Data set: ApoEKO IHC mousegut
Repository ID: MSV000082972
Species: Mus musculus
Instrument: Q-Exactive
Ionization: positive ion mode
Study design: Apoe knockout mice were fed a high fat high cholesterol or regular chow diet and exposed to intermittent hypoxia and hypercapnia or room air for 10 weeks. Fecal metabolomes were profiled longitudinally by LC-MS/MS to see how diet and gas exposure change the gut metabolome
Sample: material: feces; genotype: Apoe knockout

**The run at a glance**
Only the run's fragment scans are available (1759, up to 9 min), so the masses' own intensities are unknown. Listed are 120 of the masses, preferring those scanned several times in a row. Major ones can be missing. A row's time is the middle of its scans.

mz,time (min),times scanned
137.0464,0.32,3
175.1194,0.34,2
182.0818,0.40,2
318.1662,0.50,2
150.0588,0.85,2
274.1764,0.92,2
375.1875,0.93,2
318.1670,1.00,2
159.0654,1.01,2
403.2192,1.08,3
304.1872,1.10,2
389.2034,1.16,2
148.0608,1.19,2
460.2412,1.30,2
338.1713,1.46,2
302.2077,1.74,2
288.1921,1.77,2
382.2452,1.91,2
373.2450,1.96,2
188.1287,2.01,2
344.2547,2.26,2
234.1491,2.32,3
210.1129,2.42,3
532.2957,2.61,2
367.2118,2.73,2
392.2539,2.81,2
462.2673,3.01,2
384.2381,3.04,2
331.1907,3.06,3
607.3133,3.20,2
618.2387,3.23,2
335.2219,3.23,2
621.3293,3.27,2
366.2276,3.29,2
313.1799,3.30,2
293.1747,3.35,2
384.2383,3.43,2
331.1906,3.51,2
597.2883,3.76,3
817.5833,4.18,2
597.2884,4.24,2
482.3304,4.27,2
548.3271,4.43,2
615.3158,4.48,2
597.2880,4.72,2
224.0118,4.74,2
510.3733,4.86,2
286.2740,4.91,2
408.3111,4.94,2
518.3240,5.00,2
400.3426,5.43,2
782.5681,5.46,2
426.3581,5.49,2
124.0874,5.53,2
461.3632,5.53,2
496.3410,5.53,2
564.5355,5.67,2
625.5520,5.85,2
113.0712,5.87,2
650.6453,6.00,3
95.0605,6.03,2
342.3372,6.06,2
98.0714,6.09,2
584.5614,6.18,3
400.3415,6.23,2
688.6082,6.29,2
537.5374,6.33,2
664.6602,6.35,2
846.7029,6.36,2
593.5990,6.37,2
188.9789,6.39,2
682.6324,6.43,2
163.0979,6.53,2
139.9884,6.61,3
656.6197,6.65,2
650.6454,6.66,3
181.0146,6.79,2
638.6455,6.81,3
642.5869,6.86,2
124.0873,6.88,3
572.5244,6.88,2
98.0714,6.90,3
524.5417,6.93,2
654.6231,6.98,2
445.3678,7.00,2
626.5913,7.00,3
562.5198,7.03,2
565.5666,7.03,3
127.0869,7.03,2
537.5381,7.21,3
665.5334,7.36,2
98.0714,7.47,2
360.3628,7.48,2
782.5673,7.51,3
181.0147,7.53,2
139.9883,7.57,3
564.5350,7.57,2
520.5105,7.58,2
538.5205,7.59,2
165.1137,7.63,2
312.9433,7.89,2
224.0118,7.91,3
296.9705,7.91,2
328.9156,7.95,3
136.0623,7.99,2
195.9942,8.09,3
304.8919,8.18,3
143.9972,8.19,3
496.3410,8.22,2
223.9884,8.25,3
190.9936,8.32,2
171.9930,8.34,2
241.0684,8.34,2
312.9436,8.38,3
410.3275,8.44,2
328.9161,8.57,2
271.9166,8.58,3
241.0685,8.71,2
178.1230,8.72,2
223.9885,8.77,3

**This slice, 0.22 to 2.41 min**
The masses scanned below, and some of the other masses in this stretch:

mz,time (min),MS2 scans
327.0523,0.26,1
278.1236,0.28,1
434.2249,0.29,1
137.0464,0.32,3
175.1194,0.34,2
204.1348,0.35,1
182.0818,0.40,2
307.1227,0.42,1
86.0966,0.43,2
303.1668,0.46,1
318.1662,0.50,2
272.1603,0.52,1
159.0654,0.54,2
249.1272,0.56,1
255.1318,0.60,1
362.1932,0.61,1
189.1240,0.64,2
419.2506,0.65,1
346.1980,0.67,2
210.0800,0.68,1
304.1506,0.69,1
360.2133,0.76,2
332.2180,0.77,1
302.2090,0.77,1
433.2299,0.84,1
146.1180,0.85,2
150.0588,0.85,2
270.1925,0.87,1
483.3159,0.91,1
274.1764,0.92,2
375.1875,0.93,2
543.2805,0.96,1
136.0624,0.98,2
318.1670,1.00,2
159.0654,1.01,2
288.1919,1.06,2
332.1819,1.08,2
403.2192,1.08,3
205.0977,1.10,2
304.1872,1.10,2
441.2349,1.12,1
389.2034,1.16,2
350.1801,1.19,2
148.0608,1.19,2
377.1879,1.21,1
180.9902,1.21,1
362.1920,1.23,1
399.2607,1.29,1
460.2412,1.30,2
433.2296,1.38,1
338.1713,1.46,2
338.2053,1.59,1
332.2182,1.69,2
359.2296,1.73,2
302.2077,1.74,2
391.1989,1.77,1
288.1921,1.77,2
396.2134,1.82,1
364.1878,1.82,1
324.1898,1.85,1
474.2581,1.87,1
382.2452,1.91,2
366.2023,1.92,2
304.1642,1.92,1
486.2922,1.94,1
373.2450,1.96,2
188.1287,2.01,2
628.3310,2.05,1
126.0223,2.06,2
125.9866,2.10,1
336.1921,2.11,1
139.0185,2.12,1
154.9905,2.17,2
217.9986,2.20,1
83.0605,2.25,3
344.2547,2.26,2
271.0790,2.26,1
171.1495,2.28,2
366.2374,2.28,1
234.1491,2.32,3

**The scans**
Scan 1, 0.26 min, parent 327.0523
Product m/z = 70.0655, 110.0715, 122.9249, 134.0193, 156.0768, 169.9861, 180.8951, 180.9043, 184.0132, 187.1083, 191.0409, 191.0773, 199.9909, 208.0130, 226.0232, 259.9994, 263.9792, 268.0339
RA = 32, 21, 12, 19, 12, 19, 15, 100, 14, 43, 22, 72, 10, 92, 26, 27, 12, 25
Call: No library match. No formula scored well. Small ions: 156.0768 C6H10N3O2+, 110.0715 C5H8N3+, 70.0655 C4H8N+. Often a marker: 110.0715 (histidine immonium), 70.0655 (proline immonium); isomers are possible.

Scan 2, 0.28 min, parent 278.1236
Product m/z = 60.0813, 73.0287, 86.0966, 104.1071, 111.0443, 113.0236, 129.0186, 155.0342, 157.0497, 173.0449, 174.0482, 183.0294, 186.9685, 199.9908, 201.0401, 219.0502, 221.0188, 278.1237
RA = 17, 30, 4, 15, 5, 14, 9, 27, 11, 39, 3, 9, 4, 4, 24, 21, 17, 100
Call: The ion is C11H20NO7+. (p = 0.91).
Fragment ions: 60.0813: C3H10N+; 73.0287: C3H5O2+; 86.0966: C5H12N+ loss of C6H8O7; 104.1071: C5H14NO+ loss of C6H6O6; 111.0443: C6H7O2+ loss of C5H13NO5; 113.0236: C5H5O3+ loss of C6H15NO4; 129.0186: C5H5O4+ loss of C6H15NO3; 157.0497: C7H9O4+ loss of C4H11NO3; 173.0449: C7H9O5+ loss of C4H11NO2; 183.0294: C8H7O5+; 201.0401: C8H9O6+; 219.0502: C8H11O7+ loss of C3H9N; 278.1237: C11H20NO7+ (precursor)

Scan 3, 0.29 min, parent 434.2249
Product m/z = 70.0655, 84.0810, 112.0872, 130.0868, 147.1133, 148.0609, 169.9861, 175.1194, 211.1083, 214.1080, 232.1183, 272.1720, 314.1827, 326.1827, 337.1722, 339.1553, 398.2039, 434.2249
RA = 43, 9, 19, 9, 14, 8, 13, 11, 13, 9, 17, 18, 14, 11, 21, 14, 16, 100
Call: Likely formula C17H31N5O8 ([M+H]+, ion C17H32N5O8+). (p = 0.95).
Fragment ions: 70.0655: C4H8N+; 84.0810: C5H10N+; 112.0872: C5H10N3+; 130.0868: C6H12NO2+; 147.1133: C6H15N2O2+; 148.0609: C5H10NO4+; 175.1194: C6H15N4O2+; 211.1083: C10H15N2O3+; 214.1080: C10H16NO4+; 232.1183: C10H18NO5+; 272.1720: C11H22N5O3+ loss of C6H10O5; 337.1722: C12H25N4O7+ loss of C5H7NO; 339.1553: C16H23N2O6+; 398.2039: C17H28N5O6+ loss of 2 H2O; 434.2249: C17H32N5O8+ (precursor)

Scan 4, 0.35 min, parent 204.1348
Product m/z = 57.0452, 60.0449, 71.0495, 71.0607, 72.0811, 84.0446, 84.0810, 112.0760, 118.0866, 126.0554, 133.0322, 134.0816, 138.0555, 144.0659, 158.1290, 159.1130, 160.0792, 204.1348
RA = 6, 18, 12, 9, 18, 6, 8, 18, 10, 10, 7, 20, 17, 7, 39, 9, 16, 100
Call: Best ion formula, uncertain: C8H18N3O3+. (p = 0.70).
Fragment ions: 57.0452: C2H5N2+ loss of C6H13NO3; 60.0449: C2H6NO+ loss of C6H12N2O2; 71.0495: C4H7O+ loss of C4H11N3O2; 71.0607: C3H7N2+ loss of C5H11NO3; 72.0811: C4H10N+ loss of C4H8N2O3; 84.0446: C4H6NO+ loss of C4H12N2O2; 84.0810: C5H10N+ loss of C3H8N2O3; 112.0760: C6H10NO+ loss of C2H8N2O2; 118.0866: C5H12NO2+ loss of C3H6N2O; 126.0554: C6H8NO2+; 134.0816: C5H12NO3+ loss of C3H6N2; 144.0659: C6H10NO3+ loss of C2H8N2; 158.1290: C7H16N3O+ loss of CH2O2; 159.1130: C7H15N2O2+ loss of CH3NO; 204.1348: C8H18N3O3+ (precursor)

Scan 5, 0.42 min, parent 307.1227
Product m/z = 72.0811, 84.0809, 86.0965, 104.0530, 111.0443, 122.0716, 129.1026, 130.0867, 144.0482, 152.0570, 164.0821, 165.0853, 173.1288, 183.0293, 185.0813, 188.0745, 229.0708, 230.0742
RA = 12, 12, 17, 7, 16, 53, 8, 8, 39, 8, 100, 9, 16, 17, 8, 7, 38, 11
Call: Likely formula C14H19N4O2S ([M]+, ion C14H19N4O2S+). (p = 0.94).
Structure candidates for C14H19N4O2S [M]+, most likely first: 0.20 CC(=O)Nc1nc(C)ncc1C[n+]1csc(CCO)c1C (in silico); 0.07 CC(=O)OCCc1sc[n+](Cc2cnc(C)nc2N)c1C; 0.73 none of these
Fragment ions: 72.0811: C4H10N+; 84.0809: C5H10N+; 86.0965: C5H12N+; 104.0530: C4H10NS+; 111.0443: C6H7O2+ loss of C8H12N4S; 122.0716: C6H8N3+ loss of C8H11NO2S; 129.1026: C6H13N2O+ loss of C8H6N2OS; 130.0867: C6H12NO2+ loss of C8H7N3S; 144.0482: C6H10NOS+ loss of C8H9N3O; 164.0821: C8H10N3O+ loss of C6H9NOS; 188.0745: C8H14NO2S+ loss of C6H5N3

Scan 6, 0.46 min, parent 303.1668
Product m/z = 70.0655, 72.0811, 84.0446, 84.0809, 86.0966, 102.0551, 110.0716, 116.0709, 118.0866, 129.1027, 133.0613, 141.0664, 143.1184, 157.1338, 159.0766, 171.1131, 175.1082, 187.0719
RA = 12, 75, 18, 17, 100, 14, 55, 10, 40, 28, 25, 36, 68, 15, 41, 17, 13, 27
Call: Likely formula C12H22N4O5 ([M+H]+, ion C12H23N4O5+). (p = 0.98).
Fragment ions: 70.0655: C4H8N+; 72.0811: C4H10N+; 84.0446: C4H6NO+; 84.0809: C5H10N+; 86.0966: C5H12N+; 102.0551: C4H8NO2+; 110.0716: C5H8N3+ loss of C7H15NO5; 116.0709: C5H10NO2+ loss of C7H13N3O3; 118.0866: C5H12NO2+ loss of C7H11N3O3; 129.1027: C6H13N2O+ loss of C6H10N2O4; 133.0613: C4H9N2O3+ loss of C8H14N2O2; 141.0664: C6H9N2O2+ loss of C6H14N2O3; 143.1184: C7H15N2O+ loss of C5H8N2O4; 157.1338: C8H17N2O+ loss of C4H6N2O4; 159.0766: C6H11N2O3+ loss of C6H12N2O2; 171.1131: C8H15N2O2+ loss of C4H8N2O3; 175.1082: C7H15N2O3+ loss of C5H8N2O2; 187.0719: C7H11N2O4+ loss of C5H12N2O

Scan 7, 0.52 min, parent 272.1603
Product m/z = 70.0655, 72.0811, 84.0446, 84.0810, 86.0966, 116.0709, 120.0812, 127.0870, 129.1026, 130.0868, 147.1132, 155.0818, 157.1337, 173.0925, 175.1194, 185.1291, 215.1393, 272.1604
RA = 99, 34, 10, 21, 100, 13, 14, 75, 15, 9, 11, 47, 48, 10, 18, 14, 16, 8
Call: Likely formula C12H21N3O4 ([M+H]+, ion C12H22N3O4+). (p = 0.99).
Structure candidates for C12H21N3O4 [M+H]+, most likely first: 0.14 Gly-Pro-Val, CC(C)C(NC(=O)C1CCCN1C(=O)CN)C(=O)O; 0.86 none of these
Fragment ions: 70.0655: C4H8N+; 72.0811: C4H10N+; 84.0446: C4H6NO+ loss of C8H16N2O3; 84.0810: C5H10N+ loss of C7H12N2O4; 86.0966: C5H12N+ loss of C7H10N2O4; 116.0709: C5H10NO2+ loss of C7H12N2O2; 120.0812: C8H10N+ loss of C4H12N2O4; 127.0870: C6H11N2O+ loss of C6H11NO3; 129.1026: C6H13N2O+ loss of C6H9NO3; 130.0868: C6H12NO2+ loss of C6H10N2O2; 147.1132: C6H15N2O2+ loss of C6H7NO2; 155.0818: C7H11N2O2+ loss of C5H11NO2; 157.1337: C8H17N2O+ loss of C4H5NO3; 173.0925: C7H13N2O3+ loss of C5H9NO; 185.1291: C9H17N2O2+ loss of C3H5NO2; 215.1393: C10H19N2O3+ loss of C2H3NO; 272.1604: C12H22N3O4+ (precursor)

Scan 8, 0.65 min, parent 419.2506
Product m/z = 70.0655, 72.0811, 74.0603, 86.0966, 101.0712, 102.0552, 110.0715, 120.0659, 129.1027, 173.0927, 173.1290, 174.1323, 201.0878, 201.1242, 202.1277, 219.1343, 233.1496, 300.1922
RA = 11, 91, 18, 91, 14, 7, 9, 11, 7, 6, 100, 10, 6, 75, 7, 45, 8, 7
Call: Best ion formula, uncertain: C18H35N4O7+. (p = 0.69).
Fragment ions: 70.0655: C4H8N+; 72.0811: C4H10N+; 74.0603: C3H8NO+; 86.0966: C5H12N+; 101.0712: C4H9N2O+; 102.0552: C4H8NO2+; 110.0715: C5H8N3+; 120.0659: C4H10NO3+; 129.1027: C6H13N2O+; 173.0927: C7H13N2O3+; 173.1290: C8H17N2O2+; 201.0878: C8H13N2O4+; 201.1242: C9H17N2O3+; 219.1343: C9H19N2O4+; 233.1496: C10H21N2O4+ loss of C8H14N2O3; 300.1922: C14H26N3O4+ loss of C4H9NO3

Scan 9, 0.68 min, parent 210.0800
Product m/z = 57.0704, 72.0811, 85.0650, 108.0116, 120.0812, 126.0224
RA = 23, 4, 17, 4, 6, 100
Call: Likely formula C7H15NO4S ([M+H]+, ion C7H16NO4S+). (p = 0.97). Class: Fatty Acyls.
Fragment ions: 57.0704: C4H9+ loss of C3H7NO4S; 72.0811: C4H10N+ loss of C3H6O4S; 85.0650: C5H9O+ loss of C2H7NO3S; 108.0116: C2H6NO2S+ loss of C5H10O2; 126.0224: C2H8NO3S+ loss of C5H8O

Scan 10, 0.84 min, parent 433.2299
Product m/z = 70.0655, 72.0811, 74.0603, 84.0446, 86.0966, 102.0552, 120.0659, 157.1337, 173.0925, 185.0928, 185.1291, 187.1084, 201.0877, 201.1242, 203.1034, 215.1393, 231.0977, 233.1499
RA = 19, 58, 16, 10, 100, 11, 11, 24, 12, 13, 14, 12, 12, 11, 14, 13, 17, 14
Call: Likely formula C18H32N4O8 ([M+H]+, ion C18H33N4O8+). (p = 0.97).
Fragment ions: 70.0655: C4H8N+; 72.0811: C4H10N+; 74.0603: C3H8NO+; 84.0446: C4H6NO+; 86.0966: C5H12N+; 102.0552: C4H8NO2+; 120.0659: C4H10NO3+; 157.1337: C8H17N2O+; 173.0925: C7H13N2O3+; 185.0928: C8H13N2O3+; 185.1291: C9H17N2O2+; 187.1084: C8H15N2O3+; 201.0877: C8H13N2O4+; 201.1242: C9H17N2O3+; 203.1034: C8H15N2O4+; 215.1393: C10H19N2O3+; 231.0977: C9H15N2O5+; 233.1499: C10H21N2O4+

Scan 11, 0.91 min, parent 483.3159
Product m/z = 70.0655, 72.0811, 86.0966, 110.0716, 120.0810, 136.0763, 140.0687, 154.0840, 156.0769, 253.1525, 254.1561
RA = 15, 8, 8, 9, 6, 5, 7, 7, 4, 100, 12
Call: Best ion formula, uncertain: C22H44N4NaO6+. (p = 0.88).
Fragment ions: 70.0655: C4H8N+; 72.0811: C4H10N+; 86.0966: C5H12N+; 110.0716: C5H8N3+; 120.0810: C8H10N+; 136.0763: C8H10NO+; 140.0687: C5H11NNaO2+; 154.0840: C6H13NNaO2+; 156.0769: C6H10N3O2+; 253.1525: C11H22N2NaO3+

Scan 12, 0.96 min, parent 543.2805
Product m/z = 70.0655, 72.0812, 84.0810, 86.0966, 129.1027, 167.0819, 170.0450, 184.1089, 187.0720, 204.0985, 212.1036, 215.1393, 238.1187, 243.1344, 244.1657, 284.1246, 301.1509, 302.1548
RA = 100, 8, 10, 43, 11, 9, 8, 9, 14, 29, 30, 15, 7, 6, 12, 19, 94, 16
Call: Likely formula C23H38N6O9 ([M+H]+, ion C23H39N6O9+). (p = 0.90).
Fragment ions: 70.0655: C4H8N+; 72.0812: C4H10N+; 84.0810: C5H10N+; 86.0966: C5H12N+; 129.1027: C6H13N2O+; 167.0819: C8H11N2O2+; 170.0450: C7H8NO4+; 184.1089: C8H14N3O2+; 187.0720: C7H11N2O4+; 204.0985: C7H14N3O4+; 212.1036: C9H14N3O3+; 215.1393: C10H19N2O3+; 238.1187: C11H16N3O3+; 243.1344: C11H19N2O4+; 244.1657: C11H22N3O3+; 284.1246: C12H18N3O5+

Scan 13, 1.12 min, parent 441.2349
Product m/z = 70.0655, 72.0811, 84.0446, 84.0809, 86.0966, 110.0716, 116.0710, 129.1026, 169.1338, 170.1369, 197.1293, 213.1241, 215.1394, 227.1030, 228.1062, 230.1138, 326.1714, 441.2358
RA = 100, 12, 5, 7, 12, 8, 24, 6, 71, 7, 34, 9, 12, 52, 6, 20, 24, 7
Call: Likely formula C20H32N4O7 ([M+H]+, ion C20H33N4O7+). (p = 0.96). Class: Polypeptides.
Structure candidates for C20H32N4O7 [M+H]+, most likely first: 0.22 CC(C)C(NC(=O)C1CCCN1)C(=O)NC(CCC(=O)O)C(=O)N1CCCC1C(=O)O (in silico); 0.78 none of these
Fragment ions: 70.0655: C4H8N+; 72.0811: C4H10N+; 84.0446: C4H6NO+; 84.0809: C5H10N+; 86.0966: C5H12N+; 110.0716: C5H8N3+; 116.0710: C5H10NO2+; 129.1026: C6H13N2O+; 169.1338: C9H17N2O+; 197.1293: C10H17N2O2+; 213.1241: C10H17N2O3+; 215.1394: C10H19N2O3+; 227.1030: C10H15N2O4+; 230.1138: C9H16N3O4+; 326.1714: C15H24N3O5+ loss of C5H9NO2; 441.2358: C20H33N4O7+ (precursor)

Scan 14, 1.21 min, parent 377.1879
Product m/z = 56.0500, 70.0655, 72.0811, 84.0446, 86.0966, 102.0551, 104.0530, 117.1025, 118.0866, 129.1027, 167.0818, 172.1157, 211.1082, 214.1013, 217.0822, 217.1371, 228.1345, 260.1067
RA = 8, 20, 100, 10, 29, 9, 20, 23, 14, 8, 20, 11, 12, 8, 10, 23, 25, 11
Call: Likely formula C15H28N4O5S ([M+H]+, ion C15H29N4O5S+). (p = 0.97).
Fragment ions: 56.0500: C3H6N+; 70.0655: C4H8N+; 72.0811: C4H10N+; 84.0446: C4H6NO+; 86.0966: C5H12N+; 102.0551: C4H8NO2+; 104.0530: C4H10NS+; 117.1025: C5H13N2O+; 118.0866: C5H12NO2+; 129.1027: C6H13N2O+; 167.0818: C8H11N2O2+; 172.1157: C9H18NS+; 211.1082: C10H15N2O3+ loss of C5H14N2O2S; 214.1013: C9H16N3OS+ loss of C6H13NO4; 217.0822: C8H13N2O5+ loss of C7H16N2S; 217.1371: C10H21N2OS+ loss of C5H8N2O4; 228.1345: C10H18N3O3+ loss of C5H11NO2S; 260.1067: C10H18N3O3S+ loss of C5H11NO2

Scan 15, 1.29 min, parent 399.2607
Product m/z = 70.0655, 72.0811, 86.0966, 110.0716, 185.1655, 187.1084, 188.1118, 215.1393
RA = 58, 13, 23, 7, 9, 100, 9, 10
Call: Likely formula C19H34N4O5 ([M+H]+, ion C19H35N4O5+). (p = 0.99). Class: Polypeptides.
Structure candidates for C19H34N4O5 [M+H]+, most likely first: 0.06 CC(C)CC(N)C(=O)NC(C(=O)N1CCCC1C(=O)NC(C)C(=O)O)C(C)C (in silico); 0.04 CCC(C)C(N)C(=O)NC(C(=O)N1CCCC1C(=O)NC(C)C(=O)O)C(C)C (in silico); 0.04 CCC(C)C(NC(=O)C(N)C(C)C)C(=O)N1CCCC1C(=O)NC(C)C(=O)O (in silico); 0.86 none of these
Fragment ions: 70.0655: C4H8N+; 72.0811: C4H10N+; 86.0966: C5H12N+; 110.0716: C5H8N3+; 185.1655: C10H21N2O+; 187.1084: C8H15N2O3+; 215.1393: C10H19N2O3+ loss of C9H16N2O2

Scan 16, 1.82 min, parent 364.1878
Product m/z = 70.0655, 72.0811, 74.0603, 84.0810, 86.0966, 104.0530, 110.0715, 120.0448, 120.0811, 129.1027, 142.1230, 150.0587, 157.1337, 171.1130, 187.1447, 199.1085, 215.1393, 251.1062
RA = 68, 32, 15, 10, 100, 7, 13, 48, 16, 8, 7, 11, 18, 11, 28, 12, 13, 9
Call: [M+H]+ of C18H25N3O5; a weak lead is Thr-Pro-Phe, CC(O)C(N)C(=O)N1CCCC1C(=O)NC(Cc1ccccc1)C(=O)O or something close to it. A better scan would help confirm this. (p = 0.54).
Fragment ions: 70.0655: C4H8N+; 72.0811: C4H10N+; 74.0603: C3H8NO+; 84.0810: C5H10N+; 86.0966: C5H12N+; 110.0715: C5H8N3+; 120.0448: C7H6NO+; 120.0811: C8H10N+; 129.1027: C6H13N2O+; 142.1230: C8H16NO+; 157.1337: C8H17N2O+; 171.1130: C8H15N2O2+ loss of C10H11NO3; 187.1447: C9H19N2O2+ loss of C9H7NO3; 199.1085: C9H15N2O3+ loss of C9H11NO2; 215.1393: C10H19N2O3+ loss of C8H7NO2

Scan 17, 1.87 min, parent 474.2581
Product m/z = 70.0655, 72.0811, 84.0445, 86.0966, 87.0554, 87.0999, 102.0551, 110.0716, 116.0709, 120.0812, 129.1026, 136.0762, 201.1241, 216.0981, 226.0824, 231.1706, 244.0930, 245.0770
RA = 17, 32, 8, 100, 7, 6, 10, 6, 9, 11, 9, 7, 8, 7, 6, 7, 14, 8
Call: Best ion formula, uncertain: C20H36N5O8+. A better scan would help confirm this. (p = 0.66).
Fragment ions: 70.0655: C4H8N+; 72.0811: C4H10N+; 84.0445: C4H6NO+; 86.0966: C5H12N+; 87.0554: C3H7N2O+; 102.0551: C4H8NO2+; 110.0716: C5H8N3+; 116.0709: C5H10NO2+; 120.0812: C8H10N+; 129.1026: C6H13N2O+; 136.0762: C8H10NO+; 201.1241: C9H17N2O3+; 216.0981: C8H14N3O4+; 226.0824: C9H12N3O4+; 231.1706: C11H23N2O3+; 244.0930: C9H14N3O5+; 245.0770: C9H13N2O6+

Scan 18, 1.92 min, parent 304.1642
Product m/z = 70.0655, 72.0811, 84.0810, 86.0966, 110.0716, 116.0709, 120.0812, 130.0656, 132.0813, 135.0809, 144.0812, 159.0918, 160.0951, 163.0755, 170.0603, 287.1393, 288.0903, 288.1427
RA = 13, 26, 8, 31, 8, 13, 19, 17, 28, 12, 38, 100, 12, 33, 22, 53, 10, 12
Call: Likely tryptophylvaline, CC(C)C(NC(=O)C(N)Cc1c[nH]c2ccccc12)C(=O)O or a close isomer (C16H21N3O3, [M+H]+). (p = 0.75).
Fragment ions: 70.0655: C4H8N+; 72.0811: C4H10N+; 84.0810: C5H10N+; 86.0966: C5H12N+; 110.0716: C5H8N3+ loss of C11H14O3; 116.0709: C5H10NO2+ loss of C11H12N2O; 120.0812: C8H10N+ loss of C8H12N2O3; 130.0656: C9H8N+ loss of C7H14N2O3; 132.0813: C9H10N+ loss of C7H12N2O3; 135.0809: C9H11O+ loss of C7H11N3O2; 144.0812: C10H10N+ loss of C6H12N2O3; 159.0918: C10H11N2+ loss of C6H11NO3; 163.0755: C10H11O2+ loss of C6H11N3O; 170.0603: C11H8NO+ loss of C5H14N2O2; 287.1393: C16H19N2O3+ loss of NH3

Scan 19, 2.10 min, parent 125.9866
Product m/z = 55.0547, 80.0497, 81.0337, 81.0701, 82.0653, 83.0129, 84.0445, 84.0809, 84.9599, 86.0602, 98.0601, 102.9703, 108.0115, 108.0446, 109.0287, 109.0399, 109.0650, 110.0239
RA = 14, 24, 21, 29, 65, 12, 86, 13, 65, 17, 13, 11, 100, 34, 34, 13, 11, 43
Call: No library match. No formula scored well.

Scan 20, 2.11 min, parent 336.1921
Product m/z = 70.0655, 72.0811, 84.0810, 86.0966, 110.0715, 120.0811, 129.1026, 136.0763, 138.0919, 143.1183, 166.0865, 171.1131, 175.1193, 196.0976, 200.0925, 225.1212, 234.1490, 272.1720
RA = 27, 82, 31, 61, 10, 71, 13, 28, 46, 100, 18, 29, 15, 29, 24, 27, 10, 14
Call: [M+H]+ of C17H25N3O4; a weak lead is Ala-Val-Phe, CC(N)C(=O)NC(C(=O)NC(Cc1ccccc1)C(=O)O)C(C)C or something close to it. (p = 0.52).
Structure candidates for C17H25N3O4 [M+H]+, most likely first: 0.24 Ala-Val-Phe, CC(N)C(=O)NC(C(=O)NC(Cc1ccccc1)C(=O)O)C(C)C; 0.07 Val-Ala-Phe, CC(NC(=O)C(N)C(C)C)C(=O)NC(Cc1ccccc1)C(=O)O; 0.69 none of these
Fragment ions: 70.0655: C4H8N+; 72.0811: C4H10N+; 84.0810: C5H10N+; 86.0966: C5H12N+; 110.0715: C5H8N3+; 120.0811: C8H10N+; 129.1026: C6H13N2O+; 136.0763: C8H10NO+; 138.0919: C8H12NO+ loss of C9H14N2O3; 143.1183: C7H15N2O+ loss of C10H11NO3; 166.0865: C9H12NO2+ loss of C8H14N2O2; 171.1131: C8H15N2O2+ loss of C9H11NO2; 196.0976: C10H14NO3+ loss of C7H12N2O; 200.0925: C9H14NO4+ loss of C8H12N2; 234.1490: C14H20NO2+ loss of C3H6N2O2

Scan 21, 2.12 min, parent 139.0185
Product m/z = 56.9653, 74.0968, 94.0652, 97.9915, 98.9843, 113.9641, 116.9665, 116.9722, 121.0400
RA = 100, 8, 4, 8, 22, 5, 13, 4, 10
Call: Likely inorganic or metal-containing ion. A better scan would help confirm this. (p = 0.77)

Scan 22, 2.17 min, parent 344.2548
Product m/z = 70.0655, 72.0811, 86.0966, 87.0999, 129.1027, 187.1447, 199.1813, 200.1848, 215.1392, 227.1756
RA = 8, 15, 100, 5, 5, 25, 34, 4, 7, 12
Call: Likely formula C17H33N3O4 ([M+H]+, ion C17H34N3O4+). (p = 1.00).
Structure candidates for C17H33N3O4 [M+H]+, most likely first: 0.05 Leu-Leu-Val, CC(C)CC(N)C(=O)NC(CC(C)C)C(=O)NC(C(=O)O)C(C)C; 0.03 Ile-Leu-Val, CCC(C)C(N)C(=O)NC(CC(C)C)C(=O)NC(C(=O)O)C(C)C; 0.03 Leu-Ile-Val, CCC(C)C(NC(=O)C(N)CC(C)C)C(=O)NC(C(=O)O)C(C)C; 0.89 none of these
Fragment ions: 70.0655: C4H8N+; 72.0811: C4H10N+; 86.0966: C5H12N+; 129.1027: C6H13N2O+; 187.1447: C9H19N2O2+ loss of C8H15NO2; 199.1813: C11H23N2O+ loss of C6H11NO3; 215.1392: C10H19N2O3+ loss of C7H15NO; 227.1756: C12H23N2O2+ loss of C5H11NO2

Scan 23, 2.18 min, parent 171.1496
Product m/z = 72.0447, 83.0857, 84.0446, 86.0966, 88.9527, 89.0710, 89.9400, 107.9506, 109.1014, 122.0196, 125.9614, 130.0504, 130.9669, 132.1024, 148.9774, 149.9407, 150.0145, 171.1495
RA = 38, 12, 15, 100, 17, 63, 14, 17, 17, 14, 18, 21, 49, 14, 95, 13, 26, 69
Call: Best ion formula, uncertain: C9H19N2O+. A better scan would help confirm this.

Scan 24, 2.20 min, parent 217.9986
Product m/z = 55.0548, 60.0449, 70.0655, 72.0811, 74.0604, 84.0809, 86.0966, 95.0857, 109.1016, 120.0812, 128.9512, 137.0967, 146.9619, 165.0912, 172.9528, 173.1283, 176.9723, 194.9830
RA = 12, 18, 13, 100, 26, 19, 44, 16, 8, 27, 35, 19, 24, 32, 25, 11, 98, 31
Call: Likely inorganic or metal-containing ion. A better scan would help confirm this. (p = 0.78)

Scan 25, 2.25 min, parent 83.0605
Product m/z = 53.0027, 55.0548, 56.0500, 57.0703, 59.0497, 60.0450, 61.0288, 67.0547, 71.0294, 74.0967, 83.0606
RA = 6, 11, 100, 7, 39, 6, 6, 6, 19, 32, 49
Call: Tentatively Fomepizole, Cc1cn[nH]c1 (C4H6N2, [M+H]+).

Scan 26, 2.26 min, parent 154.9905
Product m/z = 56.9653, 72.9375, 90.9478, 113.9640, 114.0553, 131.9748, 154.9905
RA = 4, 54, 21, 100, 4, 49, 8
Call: Likely inorganic or metal-containing ion. (p = 0.80)

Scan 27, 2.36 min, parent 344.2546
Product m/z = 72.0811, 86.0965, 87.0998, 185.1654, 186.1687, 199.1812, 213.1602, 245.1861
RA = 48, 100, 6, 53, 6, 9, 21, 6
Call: Likely formula C17H33N3O4 ([M+H]+, ion C17H34N3O4+). (p = 0.99). Class: Polypeptides.
Structure candidates for C17H33N3O4 [M+H]+, most likely first: 0.06 Val-Ile-Ile, CCC(C)C(NC(=O)C(NC(=O)C(N)C(C)C)C(C)CC)C(=O)O; 0.04 Val-Ile-Leu, CCC(C)C(NC(=O)C(N)C(C)C)C(=O)NC(CC(C)C)C(=O)O; 0.03 Val-Leu-Ile, CCC(C)C(NC(=O)C(CC(C)C)NC(=O)C(N)C(C)C)C(=O)O; 0.87 none of these
Fragment ions: 72.0811: C4H10N+; 86.0965: C5H12N+; 185.1654: C10H21N2O+ loss of C7H13NO3; 199.1812: C11H23N2O+ loss of C6H11NO3; 213.1602: C11H21N2O2+ loss of C6H13NO2; 245.1861: C12H25N2O3+ loss of C5H9NO

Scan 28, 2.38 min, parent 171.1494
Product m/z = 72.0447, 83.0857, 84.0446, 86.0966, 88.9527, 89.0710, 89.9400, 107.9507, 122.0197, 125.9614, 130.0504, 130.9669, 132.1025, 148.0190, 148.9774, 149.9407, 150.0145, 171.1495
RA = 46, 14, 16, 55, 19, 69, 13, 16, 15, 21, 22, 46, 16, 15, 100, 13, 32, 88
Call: Best ion formula, uncertain: C9H19N2O+. A better scan would help confirm this. Some main peaks are unassigned, so the spectrum may be mixed.

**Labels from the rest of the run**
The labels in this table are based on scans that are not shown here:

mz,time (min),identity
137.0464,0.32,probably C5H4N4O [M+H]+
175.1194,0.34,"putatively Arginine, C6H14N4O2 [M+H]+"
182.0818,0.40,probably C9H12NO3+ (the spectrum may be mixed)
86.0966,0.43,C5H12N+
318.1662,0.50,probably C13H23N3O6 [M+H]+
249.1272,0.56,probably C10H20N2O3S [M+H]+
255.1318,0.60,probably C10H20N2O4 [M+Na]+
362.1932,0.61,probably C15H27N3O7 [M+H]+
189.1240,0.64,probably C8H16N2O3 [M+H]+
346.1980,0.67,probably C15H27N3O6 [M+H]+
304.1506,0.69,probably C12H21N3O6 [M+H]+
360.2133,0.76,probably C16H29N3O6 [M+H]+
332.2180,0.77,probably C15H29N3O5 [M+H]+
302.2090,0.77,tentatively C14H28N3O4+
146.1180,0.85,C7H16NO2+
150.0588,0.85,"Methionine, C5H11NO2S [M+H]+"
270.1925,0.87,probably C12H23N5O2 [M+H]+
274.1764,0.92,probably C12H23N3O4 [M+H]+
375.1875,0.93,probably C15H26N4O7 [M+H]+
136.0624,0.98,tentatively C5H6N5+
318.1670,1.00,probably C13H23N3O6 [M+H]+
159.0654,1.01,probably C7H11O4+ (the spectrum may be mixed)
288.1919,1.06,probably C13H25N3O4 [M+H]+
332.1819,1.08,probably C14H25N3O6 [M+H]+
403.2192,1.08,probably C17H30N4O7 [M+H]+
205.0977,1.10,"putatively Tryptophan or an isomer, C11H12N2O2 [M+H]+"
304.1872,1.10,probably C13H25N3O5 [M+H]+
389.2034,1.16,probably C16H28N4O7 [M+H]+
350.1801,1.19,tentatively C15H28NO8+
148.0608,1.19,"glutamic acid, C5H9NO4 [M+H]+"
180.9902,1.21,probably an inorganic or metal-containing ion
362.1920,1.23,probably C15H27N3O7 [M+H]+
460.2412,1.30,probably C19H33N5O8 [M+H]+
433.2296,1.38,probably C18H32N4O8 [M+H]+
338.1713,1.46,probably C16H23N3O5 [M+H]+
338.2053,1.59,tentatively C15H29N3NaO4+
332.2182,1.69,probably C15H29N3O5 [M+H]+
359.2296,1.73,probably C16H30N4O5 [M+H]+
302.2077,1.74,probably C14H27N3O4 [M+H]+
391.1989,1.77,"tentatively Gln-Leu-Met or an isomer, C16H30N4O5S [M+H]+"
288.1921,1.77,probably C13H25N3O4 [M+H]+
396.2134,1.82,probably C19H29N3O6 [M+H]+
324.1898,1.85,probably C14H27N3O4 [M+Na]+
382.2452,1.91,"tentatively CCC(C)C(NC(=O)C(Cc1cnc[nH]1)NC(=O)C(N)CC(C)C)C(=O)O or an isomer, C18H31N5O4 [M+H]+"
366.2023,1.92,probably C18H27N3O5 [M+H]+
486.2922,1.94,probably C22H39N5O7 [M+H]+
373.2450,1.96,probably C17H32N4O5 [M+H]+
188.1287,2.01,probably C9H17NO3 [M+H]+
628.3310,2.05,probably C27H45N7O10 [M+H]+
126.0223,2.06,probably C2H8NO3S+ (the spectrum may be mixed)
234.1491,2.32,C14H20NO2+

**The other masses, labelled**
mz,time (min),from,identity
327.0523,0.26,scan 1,unassigned
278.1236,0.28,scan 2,C11H20NO7+
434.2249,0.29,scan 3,probably C17H31N5O8 [M+H]+
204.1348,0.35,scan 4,tentatively C8H18N3O3+
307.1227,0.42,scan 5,probably C14H19N4O2S [M]+
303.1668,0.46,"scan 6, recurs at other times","probably C12H22N4O5 [M+H]+ (perhaps background, or a peak's tail)"
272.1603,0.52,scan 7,probably C12H21N3O4 [M+H]+
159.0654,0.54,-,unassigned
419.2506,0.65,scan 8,tentatively C18H35N4O7+
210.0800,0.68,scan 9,probably C7H15NO4S [M+H]+
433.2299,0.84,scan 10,probably C18H32N4O8 [M+H]+
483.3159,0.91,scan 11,tentatively C22H44N4NaO6+
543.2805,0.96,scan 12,probably C23H38N6O9 [M+H]+
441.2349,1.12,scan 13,probably C20H32N4O7 [M+H]+
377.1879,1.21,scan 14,probably C15H28N4O5S [M+H]+
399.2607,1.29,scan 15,probably C19H34N4O5 [M+H]+
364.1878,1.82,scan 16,"tentatively Thr-Pro-Phe or an isomer, C18H25N3O5 [M+H]+"
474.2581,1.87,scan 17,tentatively C20H36N5O8+
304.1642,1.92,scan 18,"likely tryptophylvaline or an isomer, C16H21N3O3 [M+H]+"
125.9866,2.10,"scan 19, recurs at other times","unassigned (perhaps background, or a peak's tail)"
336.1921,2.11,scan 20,"tentatively Ala-Val-Phe or an isomer, C17H25N3O4 [M+H]+"
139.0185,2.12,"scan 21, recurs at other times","probably an inorganic or metal-containing ion (perhaps background, or a peak's tail)"
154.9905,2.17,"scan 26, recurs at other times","probably an inorganic or metal-containing ion (perhaps background, or a peak's tail)"
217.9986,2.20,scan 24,probably an inorganic or metal-containing ion
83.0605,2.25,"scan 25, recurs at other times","tentatively Fomepizole, C4H6N2 [M+H]+ (perhaps background, or a peak's tail)"
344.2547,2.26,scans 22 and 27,probably C17H33N3O4 [M+H]+
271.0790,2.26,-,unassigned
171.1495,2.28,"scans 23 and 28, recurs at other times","tentatively C9H19N2O+ (perhaps background, or a peak's tail)"
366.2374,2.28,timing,probably [M+Na]+ of the molecule that gives 344.2547 (C17H33N3O4)

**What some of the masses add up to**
- At 2.26 min, 2 masses probably come from one molecule, C17H33N3O4: 344.2547 [M+H]+ and 366.2374 [M+Na]+.